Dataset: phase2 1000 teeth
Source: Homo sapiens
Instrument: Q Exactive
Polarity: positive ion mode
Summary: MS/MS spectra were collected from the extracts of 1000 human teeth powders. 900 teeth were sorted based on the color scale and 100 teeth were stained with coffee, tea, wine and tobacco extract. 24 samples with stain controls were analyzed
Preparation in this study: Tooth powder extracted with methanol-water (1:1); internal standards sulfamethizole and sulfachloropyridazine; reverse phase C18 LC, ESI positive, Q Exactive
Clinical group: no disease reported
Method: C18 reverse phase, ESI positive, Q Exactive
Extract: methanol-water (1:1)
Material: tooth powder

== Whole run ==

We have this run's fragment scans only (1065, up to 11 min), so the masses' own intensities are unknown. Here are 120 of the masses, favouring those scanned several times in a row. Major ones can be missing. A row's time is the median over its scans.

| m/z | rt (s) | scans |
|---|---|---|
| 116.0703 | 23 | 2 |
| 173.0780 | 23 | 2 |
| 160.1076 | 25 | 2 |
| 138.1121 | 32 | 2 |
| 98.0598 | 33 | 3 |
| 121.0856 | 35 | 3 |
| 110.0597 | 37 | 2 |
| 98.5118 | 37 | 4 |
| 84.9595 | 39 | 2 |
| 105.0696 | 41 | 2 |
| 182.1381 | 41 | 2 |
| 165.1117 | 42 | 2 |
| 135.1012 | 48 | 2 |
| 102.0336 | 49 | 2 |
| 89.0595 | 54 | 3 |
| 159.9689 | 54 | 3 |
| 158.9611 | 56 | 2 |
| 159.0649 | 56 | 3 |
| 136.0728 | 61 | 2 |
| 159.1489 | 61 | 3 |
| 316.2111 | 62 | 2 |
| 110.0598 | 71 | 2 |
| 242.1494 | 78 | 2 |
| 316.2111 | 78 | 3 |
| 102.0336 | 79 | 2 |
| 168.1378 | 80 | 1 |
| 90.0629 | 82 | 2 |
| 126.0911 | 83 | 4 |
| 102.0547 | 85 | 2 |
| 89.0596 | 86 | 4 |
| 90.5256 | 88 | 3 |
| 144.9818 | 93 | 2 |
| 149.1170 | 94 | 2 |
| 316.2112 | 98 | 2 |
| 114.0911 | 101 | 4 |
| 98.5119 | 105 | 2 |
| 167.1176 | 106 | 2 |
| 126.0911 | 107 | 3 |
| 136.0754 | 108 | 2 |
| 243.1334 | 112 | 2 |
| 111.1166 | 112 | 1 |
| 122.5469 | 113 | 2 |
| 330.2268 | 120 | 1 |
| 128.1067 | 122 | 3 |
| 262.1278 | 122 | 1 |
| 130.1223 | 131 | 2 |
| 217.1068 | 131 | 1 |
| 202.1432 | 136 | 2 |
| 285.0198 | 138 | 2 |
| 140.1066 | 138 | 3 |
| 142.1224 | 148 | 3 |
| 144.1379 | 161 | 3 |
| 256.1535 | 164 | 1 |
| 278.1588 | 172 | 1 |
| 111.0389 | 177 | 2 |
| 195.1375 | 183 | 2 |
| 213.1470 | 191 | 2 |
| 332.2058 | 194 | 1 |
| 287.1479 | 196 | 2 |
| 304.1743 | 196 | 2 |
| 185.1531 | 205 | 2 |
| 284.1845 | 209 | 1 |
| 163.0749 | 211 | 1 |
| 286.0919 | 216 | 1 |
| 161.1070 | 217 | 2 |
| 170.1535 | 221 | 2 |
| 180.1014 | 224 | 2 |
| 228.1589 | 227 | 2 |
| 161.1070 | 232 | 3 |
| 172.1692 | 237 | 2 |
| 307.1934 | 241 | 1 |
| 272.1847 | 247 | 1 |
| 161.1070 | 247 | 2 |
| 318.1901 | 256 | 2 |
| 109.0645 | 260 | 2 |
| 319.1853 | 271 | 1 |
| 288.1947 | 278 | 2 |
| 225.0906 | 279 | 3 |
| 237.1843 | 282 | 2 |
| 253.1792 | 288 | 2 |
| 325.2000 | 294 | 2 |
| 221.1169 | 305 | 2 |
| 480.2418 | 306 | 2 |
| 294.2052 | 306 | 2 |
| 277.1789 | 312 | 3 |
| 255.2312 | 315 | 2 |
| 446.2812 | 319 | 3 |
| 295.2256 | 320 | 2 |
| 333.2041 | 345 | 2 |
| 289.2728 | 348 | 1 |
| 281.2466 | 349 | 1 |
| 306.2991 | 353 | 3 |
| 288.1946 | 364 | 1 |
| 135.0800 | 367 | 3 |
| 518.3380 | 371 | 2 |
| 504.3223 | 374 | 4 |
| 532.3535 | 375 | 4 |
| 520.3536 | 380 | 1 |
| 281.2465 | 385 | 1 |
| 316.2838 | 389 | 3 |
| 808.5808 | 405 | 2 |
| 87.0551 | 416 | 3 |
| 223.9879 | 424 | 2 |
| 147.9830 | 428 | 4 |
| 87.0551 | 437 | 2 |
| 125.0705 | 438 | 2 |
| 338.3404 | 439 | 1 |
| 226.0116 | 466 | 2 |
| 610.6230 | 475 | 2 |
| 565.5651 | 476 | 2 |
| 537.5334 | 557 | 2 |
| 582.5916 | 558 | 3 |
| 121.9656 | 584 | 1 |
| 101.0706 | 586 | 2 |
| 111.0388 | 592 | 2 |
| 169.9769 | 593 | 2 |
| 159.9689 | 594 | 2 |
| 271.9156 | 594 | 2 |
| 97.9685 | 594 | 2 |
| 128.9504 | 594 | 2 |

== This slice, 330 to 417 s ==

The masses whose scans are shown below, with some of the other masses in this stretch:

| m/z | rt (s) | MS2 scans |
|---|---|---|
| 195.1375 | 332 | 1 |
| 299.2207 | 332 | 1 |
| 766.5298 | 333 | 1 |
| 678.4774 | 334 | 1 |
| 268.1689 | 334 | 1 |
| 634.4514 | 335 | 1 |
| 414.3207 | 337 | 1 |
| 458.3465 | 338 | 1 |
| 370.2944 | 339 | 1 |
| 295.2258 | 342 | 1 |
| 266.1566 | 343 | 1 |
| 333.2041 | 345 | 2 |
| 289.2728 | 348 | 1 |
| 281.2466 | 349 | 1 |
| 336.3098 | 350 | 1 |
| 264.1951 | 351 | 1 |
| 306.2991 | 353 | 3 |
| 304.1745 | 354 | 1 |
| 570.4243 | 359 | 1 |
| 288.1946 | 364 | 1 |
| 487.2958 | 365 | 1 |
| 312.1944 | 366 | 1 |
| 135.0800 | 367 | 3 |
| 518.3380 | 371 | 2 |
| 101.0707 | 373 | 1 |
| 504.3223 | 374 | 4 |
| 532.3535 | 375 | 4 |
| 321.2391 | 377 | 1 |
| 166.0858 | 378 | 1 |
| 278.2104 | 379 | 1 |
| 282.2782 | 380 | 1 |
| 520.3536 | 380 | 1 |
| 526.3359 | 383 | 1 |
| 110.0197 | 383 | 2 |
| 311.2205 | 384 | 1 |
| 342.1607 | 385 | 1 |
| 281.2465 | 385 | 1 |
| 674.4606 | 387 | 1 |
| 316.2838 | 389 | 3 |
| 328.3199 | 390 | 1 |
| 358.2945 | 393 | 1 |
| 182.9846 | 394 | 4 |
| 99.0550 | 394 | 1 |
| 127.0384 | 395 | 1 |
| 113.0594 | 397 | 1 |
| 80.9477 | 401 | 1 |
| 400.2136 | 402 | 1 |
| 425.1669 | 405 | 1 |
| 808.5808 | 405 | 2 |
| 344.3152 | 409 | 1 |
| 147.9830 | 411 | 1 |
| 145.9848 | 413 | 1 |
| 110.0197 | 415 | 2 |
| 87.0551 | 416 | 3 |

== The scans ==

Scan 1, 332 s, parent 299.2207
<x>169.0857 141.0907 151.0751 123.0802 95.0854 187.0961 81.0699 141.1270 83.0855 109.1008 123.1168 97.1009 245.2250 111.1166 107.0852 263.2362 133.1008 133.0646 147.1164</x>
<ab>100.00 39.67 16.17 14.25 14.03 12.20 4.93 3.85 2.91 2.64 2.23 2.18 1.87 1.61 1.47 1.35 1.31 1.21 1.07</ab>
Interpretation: Ion C17H31O4+, likely [M+H]+ of C17H30O4; structure open.
Annotated peaks: m/z 81.0699 C6H9+; m/z 95.0854 C7H11+; m/z 123.0802 C8H11O+; m/z 141.0907 C8H13O2+; m/z 151.0751 C9H11O2+; m/z 169.0857 C9H13O3+; m/z 187.0961 C9H15O4+

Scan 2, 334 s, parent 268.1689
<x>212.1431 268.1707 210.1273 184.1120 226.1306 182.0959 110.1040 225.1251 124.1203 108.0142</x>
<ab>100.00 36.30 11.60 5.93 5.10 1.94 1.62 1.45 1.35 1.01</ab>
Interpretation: Composition C18H22NO+; not identified further.
Annotated peaks: m/z 184.1120 C13H14N+; m/z 210.1273 C15H16N+; m/z 212.1431 C15H18N+; m/z 268.1707 precursor

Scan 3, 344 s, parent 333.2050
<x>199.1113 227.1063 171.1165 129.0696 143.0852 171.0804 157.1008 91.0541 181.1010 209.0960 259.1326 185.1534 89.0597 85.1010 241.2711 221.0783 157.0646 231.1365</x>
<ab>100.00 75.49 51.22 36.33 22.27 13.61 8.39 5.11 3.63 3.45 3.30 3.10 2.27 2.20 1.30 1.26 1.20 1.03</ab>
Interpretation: Ion C20H29O4+, likely [M+H]+ of C20H28O4; structure open.
Annotated peaks: m/z 91.0541 C7H7+; m/z 129.0696 C10H9+; m/z 143.0852 C11H11+; m/z 157.1008 C12H13+; m/z 171.0804 C12H11O+; m/z 171.1165 C13H15+; m/z 199.1113 C14H15O+

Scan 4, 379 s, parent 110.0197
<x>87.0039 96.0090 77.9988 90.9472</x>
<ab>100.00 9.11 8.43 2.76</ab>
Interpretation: Likely inorganic or metal-containing ion.

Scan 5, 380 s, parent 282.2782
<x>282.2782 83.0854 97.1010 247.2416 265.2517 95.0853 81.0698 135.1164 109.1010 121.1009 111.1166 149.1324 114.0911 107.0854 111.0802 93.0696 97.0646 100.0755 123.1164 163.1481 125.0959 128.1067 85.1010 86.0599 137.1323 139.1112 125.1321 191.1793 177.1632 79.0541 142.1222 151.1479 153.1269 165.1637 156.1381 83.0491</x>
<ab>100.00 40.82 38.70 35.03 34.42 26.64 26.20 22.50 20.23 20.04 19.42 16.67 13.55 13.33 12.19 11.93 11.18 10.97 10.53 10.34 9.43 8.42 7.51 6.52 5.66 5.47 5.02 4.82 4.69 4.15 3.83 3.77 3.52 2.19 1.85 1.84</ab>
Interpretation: Tentatively the lipid FA 18:1 amide (C18H35NO, [M+H]+).
Annotated peaks: m/z 79.0541 C6H7+; m/z 81.0698 C6H9+; m/z 83.0491 C5H7O+; m/z 83.0854 C6H11+; m/z 85.1010 C6H13+; m/z 86.0599 C4H8NO+; m/z 93.0696 C7H9+; m/z 95.0853 C7H11+; m/z 97.0646 C6H9O+; m/z 97.1010 C7H13+; m/z 100.0755 C5H10NO+; m/z 107.0854 C8H11+; m/z 109.1010 C8H13+; m/z 111.0802 C7H11O+; m/z 111.1166 C8H15+; m/z 114.0911 C6H12NO+; m/z 121.1009 C9H13+; m/z 123.1164 C9H15+; m/z 125.0959 C8H13O+; m/z 125.1321 C9H17+; m/z 128.1067 C7H14NO+; m/z 135.1164 C10H15+; m/z 137.1323 C10H17+; m/z 139.1112 C9H15O+; m/z 142.1222 C8H16NO+; m/z 149.1324 C11H17+; m/z 151.1479 C11H19+; m/z 153.1269 C10H17O+; m/z 156.1381 C9H18NO+; m/z 165.1637 C12H21+; m/z 247.2416 C18H31+; m/z 265.2517 C18H33O+; m/z 282.2782 precursor

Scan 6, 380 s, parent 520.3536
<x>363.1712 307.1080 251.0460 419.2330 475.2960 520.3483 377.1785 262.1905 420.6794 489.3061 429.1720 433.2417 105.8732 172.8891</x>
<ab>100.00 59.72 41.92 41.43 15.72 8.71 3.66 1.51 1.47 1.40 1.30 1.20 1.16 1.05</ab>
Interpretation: [M+NH4]+ of C30H47O4P; best candidate, uncertain: bis(2,4-ditert-butylphenyl) ethyl phosphate, CCOP(=O)(Oc1ccc(C(C)(C)C)cc1C(C)(C)C)Oc1ccc(C(C)(C)C)cc1C(C)(C)C.
Annotated peaks: m/z 251.0460 C12H12O4P+; m/z 307.1080 C16H20O4P+; m/z 363.1712 C20H28O4P+; m/z 419.2330 C24H36O4P+; m/z 475.2960 C28H44O4P+; m/z 520.3483 precursor
Ranked candidates for C30H47O4P [M+NH4]+: bis(2,4-ditert-butylphenyl) ethyl phosphate, CCOP(=O)(Oc1ccc(C(C)(C)C)cc1C(C)(C)C)Oc1ccc(C(C)(C)C)cc1C(C)(C)C: 0.64; other: 0.36

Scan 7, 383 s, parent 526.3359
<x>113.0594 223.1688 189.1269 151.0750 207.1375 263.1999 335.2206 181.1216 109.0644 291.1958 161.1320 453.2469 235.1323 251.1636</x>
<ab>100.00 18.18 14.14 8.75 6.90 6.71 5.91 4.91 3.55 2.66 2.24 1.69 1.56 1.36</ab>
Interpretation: Ion C28H48NO8+, likely [M+NH4]+ of C28H44O8; structure open.
Annotated peaks: m/z 113.0594 C6H9O2+; m/z 151.0750 C9H11O2+; m/z 181.1216 C11H17O2+; m/z 189.1269 C13H17O+; m/z 207.1375 C13H19O2+; m/z 223.1688 C14H23O2+; m/z 263.1999 C17H27O2+; m/z 335.2206 C20H31O4+

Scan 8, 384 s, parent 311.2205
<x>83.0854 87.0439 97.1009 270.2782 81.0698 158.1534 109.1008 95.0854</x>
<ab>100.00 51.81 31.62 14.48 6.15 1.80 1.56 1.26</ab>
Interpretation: Ion C18H31O4+, likely [M+H]+ of C18H30O4; structure open.
Annotated peaks: m/z 81.0698 C6H9+; m/z 83.0854 C6H11+; m/z 87.0439 C4H7O2+; m/z 97.1009 C7H13+
Ranked candidates for C18H30O4 [M+H]+: 10-(2-methylprop-2-enoyloxy)decyl 2-methylprop-2-enoate, C=C(C)C(=O)OCCCCCCCCCCOC(=O)C(=C)C: 0.26; C=C(C)C(=O)OCCC(CCCCC)CCOC(=O)C(=C)C: 0.03; C=C(C)C(=O)OCC(CCC)(CCCC)COC(=O)C(=C)C: 0.03; other: 0.68

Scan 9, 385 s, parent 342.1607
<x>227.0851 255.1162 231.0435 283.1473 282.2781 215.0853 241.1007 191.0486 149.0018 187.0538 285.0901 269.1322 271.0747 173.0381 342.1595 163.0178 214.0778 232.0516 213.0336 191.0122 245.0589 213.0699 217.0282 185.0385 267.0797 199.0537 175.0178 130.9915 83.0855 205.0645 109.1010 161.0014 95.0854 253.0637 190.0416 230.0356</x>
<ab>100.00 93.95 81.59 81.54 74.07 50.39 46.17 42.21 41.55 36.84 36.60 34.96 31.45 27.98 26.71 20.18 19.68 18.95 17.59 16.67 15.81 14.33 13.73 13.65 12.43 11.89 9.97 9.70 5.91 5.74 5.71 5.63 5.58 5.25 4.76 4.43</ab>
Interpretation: Candidate ion formulas, none certain: C19H21FN3O2+ 0.08. By mass alone: 109.1010 C8H13+, 95.0854 C7H11+, 83.0855 C6H11+.

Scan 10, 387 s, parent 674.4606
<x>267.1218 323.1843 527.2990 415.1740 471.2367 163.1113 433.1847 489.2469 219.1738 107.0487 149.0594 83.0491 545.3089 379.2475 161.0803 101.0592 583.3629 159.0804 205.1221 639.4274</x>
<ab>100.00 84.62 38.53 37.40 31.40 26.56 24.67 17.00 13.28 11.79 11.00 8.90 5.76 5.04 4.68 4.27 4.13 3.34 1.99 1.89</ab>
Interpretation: [M+NH4]+ of C39H60O8, probably CC(C)(C)c1cc(CCC(=O)OCC(CO)(CO)COC(=O)CCc2cc(C(C)(C)C)c(O)c(C(C)(C)C)c2)cc(C(C)(C)C)c1O. Class: Benzene and substituted derivatives.
Annotated peaks: m/z 83.0491 C5H7O+; m/z 101.0592 C5H9O2+; m/z 107.0487 C7H7O+ hydroxybenzyl; m/z 149.0594 C9H9O2+; m/z 161.0803 C7H13O4+; m/z 163.1113 C11H15O+; m/z 219.1738 C15H23O+ (piece *Cc1cc(C(C)(C)C)c(O)c(C(C)(C)C)c1); m/z 267.1218 C14H19O5+; m/z 323.1843 C18H27O5+; m/z 379.2475 C22H35O5+; m/z 433.1847 C23H29O8+; m/z 489.2469 C27H37O8+; m/z 545.3089 C31H45O8+
Ranked candidates for C39H60O8 [M+NH4]+: CC(C)(C)c1cc(CCC(=O)OCC(CO)(CO)COC(=O)CCc2cc(C(C)(C)C)c(O)c(C(C)(C)C)c2)cc(C(C)(C)C)c1O: 0.77; other: 0.23

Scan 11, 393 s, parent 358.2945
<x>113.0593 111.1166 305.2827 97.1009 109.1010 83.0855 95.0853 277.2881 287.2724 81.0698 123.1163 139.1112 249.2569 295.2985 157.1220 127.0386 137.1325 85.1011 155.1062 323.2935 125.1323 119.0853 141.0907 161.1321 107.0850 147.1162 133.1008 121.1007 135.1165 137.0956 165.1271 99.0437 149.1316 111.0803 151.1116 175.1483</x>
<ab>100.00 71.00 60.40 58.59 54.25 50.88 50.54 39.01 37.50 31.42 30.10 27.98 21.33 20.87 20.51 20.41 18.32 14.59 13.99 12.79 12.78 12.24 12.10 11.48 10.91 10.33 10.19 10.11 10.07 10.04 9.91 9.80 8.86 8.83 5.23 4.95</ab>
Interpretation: Ion C20H40NO4+, likely [M+NH4]+ of C20H36O4; structure open.
Annotated peaks: m/z 81.0698 C6H9+; m/z 83.0855 C6H11+; m/z 85.1011 C6H13+; m/z 95.0853 C7H11+; m/z 97.1009 C7H13+; m/z 99.0437 C5H7O2+; m/z 107.0850 C8H11+; m/z 109.1010 C8H13+; m/z 111.0803 C7H11O+; m/z 111.1166 C8H15+; m/z 113.0593 C6H9O2+; m/z 119.0853 C9H11+; m/z 121.1007 C9H13+; m/z 123.1163 C9H15+; m/z 125.1323 C9H17+; m/z 127.0386 C6H7O3+; m/z 133.1008 C10H13+; m/z 135.1165 C10H15+; m/z 137.0956 C9H13O+; m/z 137.1325 C10H17+; m/z 139.1112 C9H15O+; m/z 141.0907 C8H13O2+; m/z 147.1162 C11H15+; m/z 149.1316 C11H17+; m/z 151.1116 C10H15O+; m/z 155.1062 C9H15O2+; m/z 157.1220 C9H17O2+; m/z 161.1321 C12H17+; m/z 165.1271 C11H17O+; m/z 175.1483 C13H19+; m/z 249.2569 C18H33+

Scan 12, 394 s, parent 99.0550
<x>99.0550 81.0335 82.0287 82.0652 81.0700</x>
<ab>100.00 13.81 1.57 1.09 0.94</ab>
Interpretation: Ion C4H7N2O+, likely [M+H]+ of C4H6N2O; structure open.

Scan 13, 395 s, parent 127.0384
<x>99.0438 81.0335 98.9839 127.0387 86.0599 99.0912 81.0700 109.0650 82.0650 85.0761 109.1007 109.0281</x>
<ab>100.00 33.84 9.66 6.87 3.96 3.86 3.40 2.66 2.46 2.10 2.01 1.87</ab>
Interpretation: Composition C6H7O3+; not identified further.
Annotated peaks: m/z 81.0335 C5H5O+; m/z 99.0438 C5H7O2+; m/z 127.0387 precursor

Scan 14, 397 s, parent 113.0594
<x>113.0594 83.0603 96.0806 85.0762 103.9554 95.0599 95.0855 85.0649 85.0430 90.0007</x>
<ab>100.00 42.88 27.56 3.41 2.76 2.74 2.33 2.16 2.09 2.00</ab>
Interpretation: Ion C6H9O2+, likely [M+H]+ of C6H8O2; structure open.

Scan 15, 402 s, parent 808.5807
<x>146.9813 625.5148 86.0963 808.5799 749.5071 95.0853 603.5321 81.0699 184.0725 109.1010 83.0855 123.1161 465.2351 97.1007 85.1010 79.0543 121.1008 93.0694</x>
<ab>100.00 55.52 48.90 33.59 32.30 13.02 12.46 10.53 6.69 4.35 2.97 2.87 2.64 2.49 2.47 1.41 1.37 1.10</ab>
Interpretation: Ion C44H84NNaO8P+, likely [M+Na]+ of C44H84NO8P; structure open.
Annotated peaks: m/z 81.0699 C6H9+; m/z 86.0963 C5H12N+; m/z 95.0853 C7H11+; m/z 109.1010 C8H13+; m/z 146.9813 C2H5NaO4P+; m/z 749.5071 C41H75NaO8P+; m/z 808.5799 precursor

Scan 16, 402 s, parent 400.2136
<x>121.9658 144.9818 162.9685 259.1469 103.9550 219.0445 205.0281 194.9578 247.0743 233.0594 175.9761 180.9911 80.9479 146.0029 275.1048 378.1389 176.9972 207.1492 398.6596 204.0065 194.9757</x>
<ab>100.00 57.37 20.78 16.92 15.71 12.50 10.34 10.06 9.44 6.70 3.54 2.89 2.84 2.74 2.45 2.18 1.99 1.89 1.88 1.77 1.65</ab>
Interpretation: Candidate ion formulas, none certain: C20H34NO5S+ 0.11.

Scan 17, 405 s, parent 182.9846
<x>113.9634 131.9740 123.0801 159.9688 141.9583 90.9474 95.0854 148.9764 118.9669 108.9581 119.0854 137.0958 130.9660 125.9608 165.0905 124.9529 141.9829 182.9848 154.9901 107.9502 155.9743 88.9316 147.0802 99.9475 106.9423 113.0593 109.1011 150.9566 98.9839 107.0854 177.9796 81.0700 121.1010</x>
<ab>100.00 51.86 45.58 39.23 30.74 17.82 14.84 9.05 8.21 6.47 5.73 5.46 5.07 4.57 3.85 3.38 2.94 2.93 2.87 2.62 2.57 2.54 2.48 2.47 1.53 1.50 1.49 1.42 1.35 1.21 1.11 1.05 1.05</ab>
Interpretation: Likely inorganic or metal-containing ion.

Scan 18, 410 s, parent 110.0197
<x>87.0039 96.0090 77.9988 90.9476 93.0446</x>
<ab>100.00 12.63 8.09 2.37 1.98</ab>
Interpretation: Likely inorganic or metal-containing ion.

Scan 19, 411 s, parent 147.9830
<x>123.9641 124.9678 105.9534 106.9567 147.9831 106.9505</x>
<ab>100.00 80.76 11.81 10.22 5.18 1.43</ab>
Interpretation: Likely inorganic or metal-containing ion.

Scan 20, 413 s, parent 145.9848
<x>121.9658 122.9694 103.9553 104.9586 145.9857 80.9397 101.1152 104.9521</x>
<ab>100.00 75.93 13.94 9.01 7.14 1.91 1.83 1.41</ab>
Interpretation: Likely inorganic or metal-containing ion.

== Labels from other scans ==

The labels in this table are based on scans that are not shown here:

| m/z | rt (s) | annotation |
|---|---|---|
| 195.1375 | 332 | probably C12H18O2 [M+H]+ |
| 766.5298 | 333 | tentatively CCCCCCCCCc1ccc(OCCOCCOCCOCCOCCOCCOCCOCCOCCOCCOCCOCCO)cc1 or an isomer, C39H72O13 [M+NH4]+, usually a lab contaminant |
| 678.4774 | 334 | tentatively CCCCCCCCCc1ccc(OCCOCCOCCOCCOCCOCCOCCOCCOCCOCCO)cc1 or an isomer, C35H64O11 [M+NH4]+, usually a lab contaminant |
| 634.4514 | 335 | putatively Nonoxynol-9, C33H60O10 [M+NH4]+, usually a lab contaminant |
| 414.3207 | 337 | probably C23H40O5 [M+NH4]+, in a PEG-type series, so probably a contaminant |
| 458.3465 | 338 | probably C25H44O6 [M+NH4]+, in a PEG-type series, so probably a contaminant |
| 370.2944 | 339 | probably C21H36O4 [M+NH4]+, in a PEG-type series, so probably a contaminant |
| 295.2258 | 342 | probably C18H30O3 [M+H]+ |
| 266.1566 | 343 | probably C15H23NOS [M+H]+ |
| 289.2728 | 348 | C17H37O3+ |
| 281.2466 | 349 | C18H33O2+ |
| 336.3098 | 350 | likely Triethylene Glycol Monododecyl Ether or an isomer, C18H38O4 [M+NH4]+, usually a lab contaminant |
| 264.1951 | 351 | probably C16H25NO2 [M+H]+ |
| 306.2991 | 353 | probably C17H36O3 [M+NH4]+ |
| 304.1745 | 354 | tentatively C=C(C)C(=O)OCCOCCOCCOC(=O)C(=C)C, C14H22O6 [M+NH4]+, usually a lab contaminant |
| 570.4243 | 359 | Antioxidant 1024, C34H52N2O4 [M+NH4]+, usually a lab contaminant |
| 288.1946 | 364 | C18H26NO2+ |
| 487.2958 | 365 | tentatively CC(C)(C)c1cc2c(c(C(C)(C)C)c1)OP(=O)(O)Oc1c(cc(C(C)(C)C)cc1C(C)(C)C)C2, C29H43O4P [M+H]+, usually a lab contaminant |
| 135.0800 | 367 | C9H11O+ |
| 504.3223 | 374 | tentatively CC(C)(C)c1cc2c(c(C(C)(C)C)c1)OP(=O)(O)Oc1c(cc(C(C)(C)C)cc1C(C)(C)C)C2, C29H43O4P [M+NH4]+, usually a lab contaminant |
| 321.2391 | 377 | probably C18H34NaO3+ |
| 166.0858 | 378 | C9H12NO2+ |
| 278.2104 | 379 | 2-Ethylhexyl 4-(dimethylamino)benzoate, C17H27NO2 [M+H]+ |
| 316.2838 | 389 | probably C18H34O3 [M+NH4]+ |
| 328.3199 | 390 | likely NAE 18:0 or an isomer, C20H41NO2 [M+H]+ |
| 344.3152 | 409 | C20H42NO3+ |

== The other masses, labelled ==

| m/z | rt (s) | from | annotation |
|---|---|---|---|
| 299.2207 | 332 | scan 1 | probably C17H30O4 [M+H]+ |
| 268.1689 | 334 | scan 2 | C18H22NO+ |
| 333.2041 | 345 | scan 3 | probably C20H28O4 [M+H]+ |
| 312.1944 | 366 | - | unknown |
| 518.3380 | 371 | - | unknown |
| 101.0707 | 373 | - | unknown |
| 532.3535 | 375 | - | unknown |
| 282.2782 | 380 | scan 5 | tentatively FA 18:1 amide, C18H35NO [M+H]+, usually a lab contaminant |
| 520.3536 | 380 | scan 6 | tentatively bis(2,4-ditert-butylphenyl) ethyl phosphate, C30H47O4P [M+NH4]+, usually a lab contaminant |
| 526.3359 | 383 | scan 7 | probably C28H44O8 [M+NH4]+ |
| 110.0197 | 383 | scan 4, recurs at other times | probably an inorganic or metal-containing ion (perhaps background, or a peak's tail) |
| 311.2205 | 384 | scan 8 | probably C18H30O4 [M+H]+ |
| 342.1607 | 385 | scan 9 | unknown |
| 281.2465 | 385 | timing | probably [M+H-H2O]+ of the molecule that gives 316.2838 (C18H34O3) |
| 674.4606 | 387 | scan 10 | likely CC(C)(C)c1cc(CCC(=O)OCC(CO)(CO)COC(=O)CCc2cc(C(C)(C)C)c(O)c(C(C)(C)C)c2)cc(C(C)(C)C)c1O, C39H60O8 [M+NH4]+, usually a lab contaminant |
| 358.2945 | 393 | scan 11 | probably C20H36O4 [M+NH4]+ |
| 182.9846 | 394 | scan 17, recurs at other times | probably an inorganic or metal-containing ion (perhaps background, or a peak's tail) |
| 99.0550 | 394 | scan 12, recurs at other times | probably C4H6N2O [M+H]+ (perhaps background, or a peak's tail) |
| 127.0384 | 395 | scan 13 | C6H7O3+ |
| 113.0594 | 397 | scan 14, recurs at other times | probably C6H8O2 [M+H]+ (perhaps background, or a peak's tail) |
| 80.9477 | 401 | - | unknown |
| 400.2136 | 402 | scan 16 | unknown |
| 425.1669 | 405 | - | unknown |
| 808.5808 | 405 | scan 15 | probably C44H84NO8P [M+Na]+ |
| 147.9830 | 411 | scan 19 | probably an inorganic or metal-containing ion |
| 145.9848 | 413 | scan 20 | probably an inorganic or metal-containing ion |
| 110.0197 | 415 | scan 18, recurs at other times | probably an inorganic or metal-containing ion (perhaps background, or a peak's tail) |
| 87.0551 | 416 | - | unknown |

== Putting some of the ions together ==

- At 389 s, 2 masses probably come from one molecule, C18H34O3: 316.2838 [M+NH4]+ and 281.2465 [M+H-H2O]+.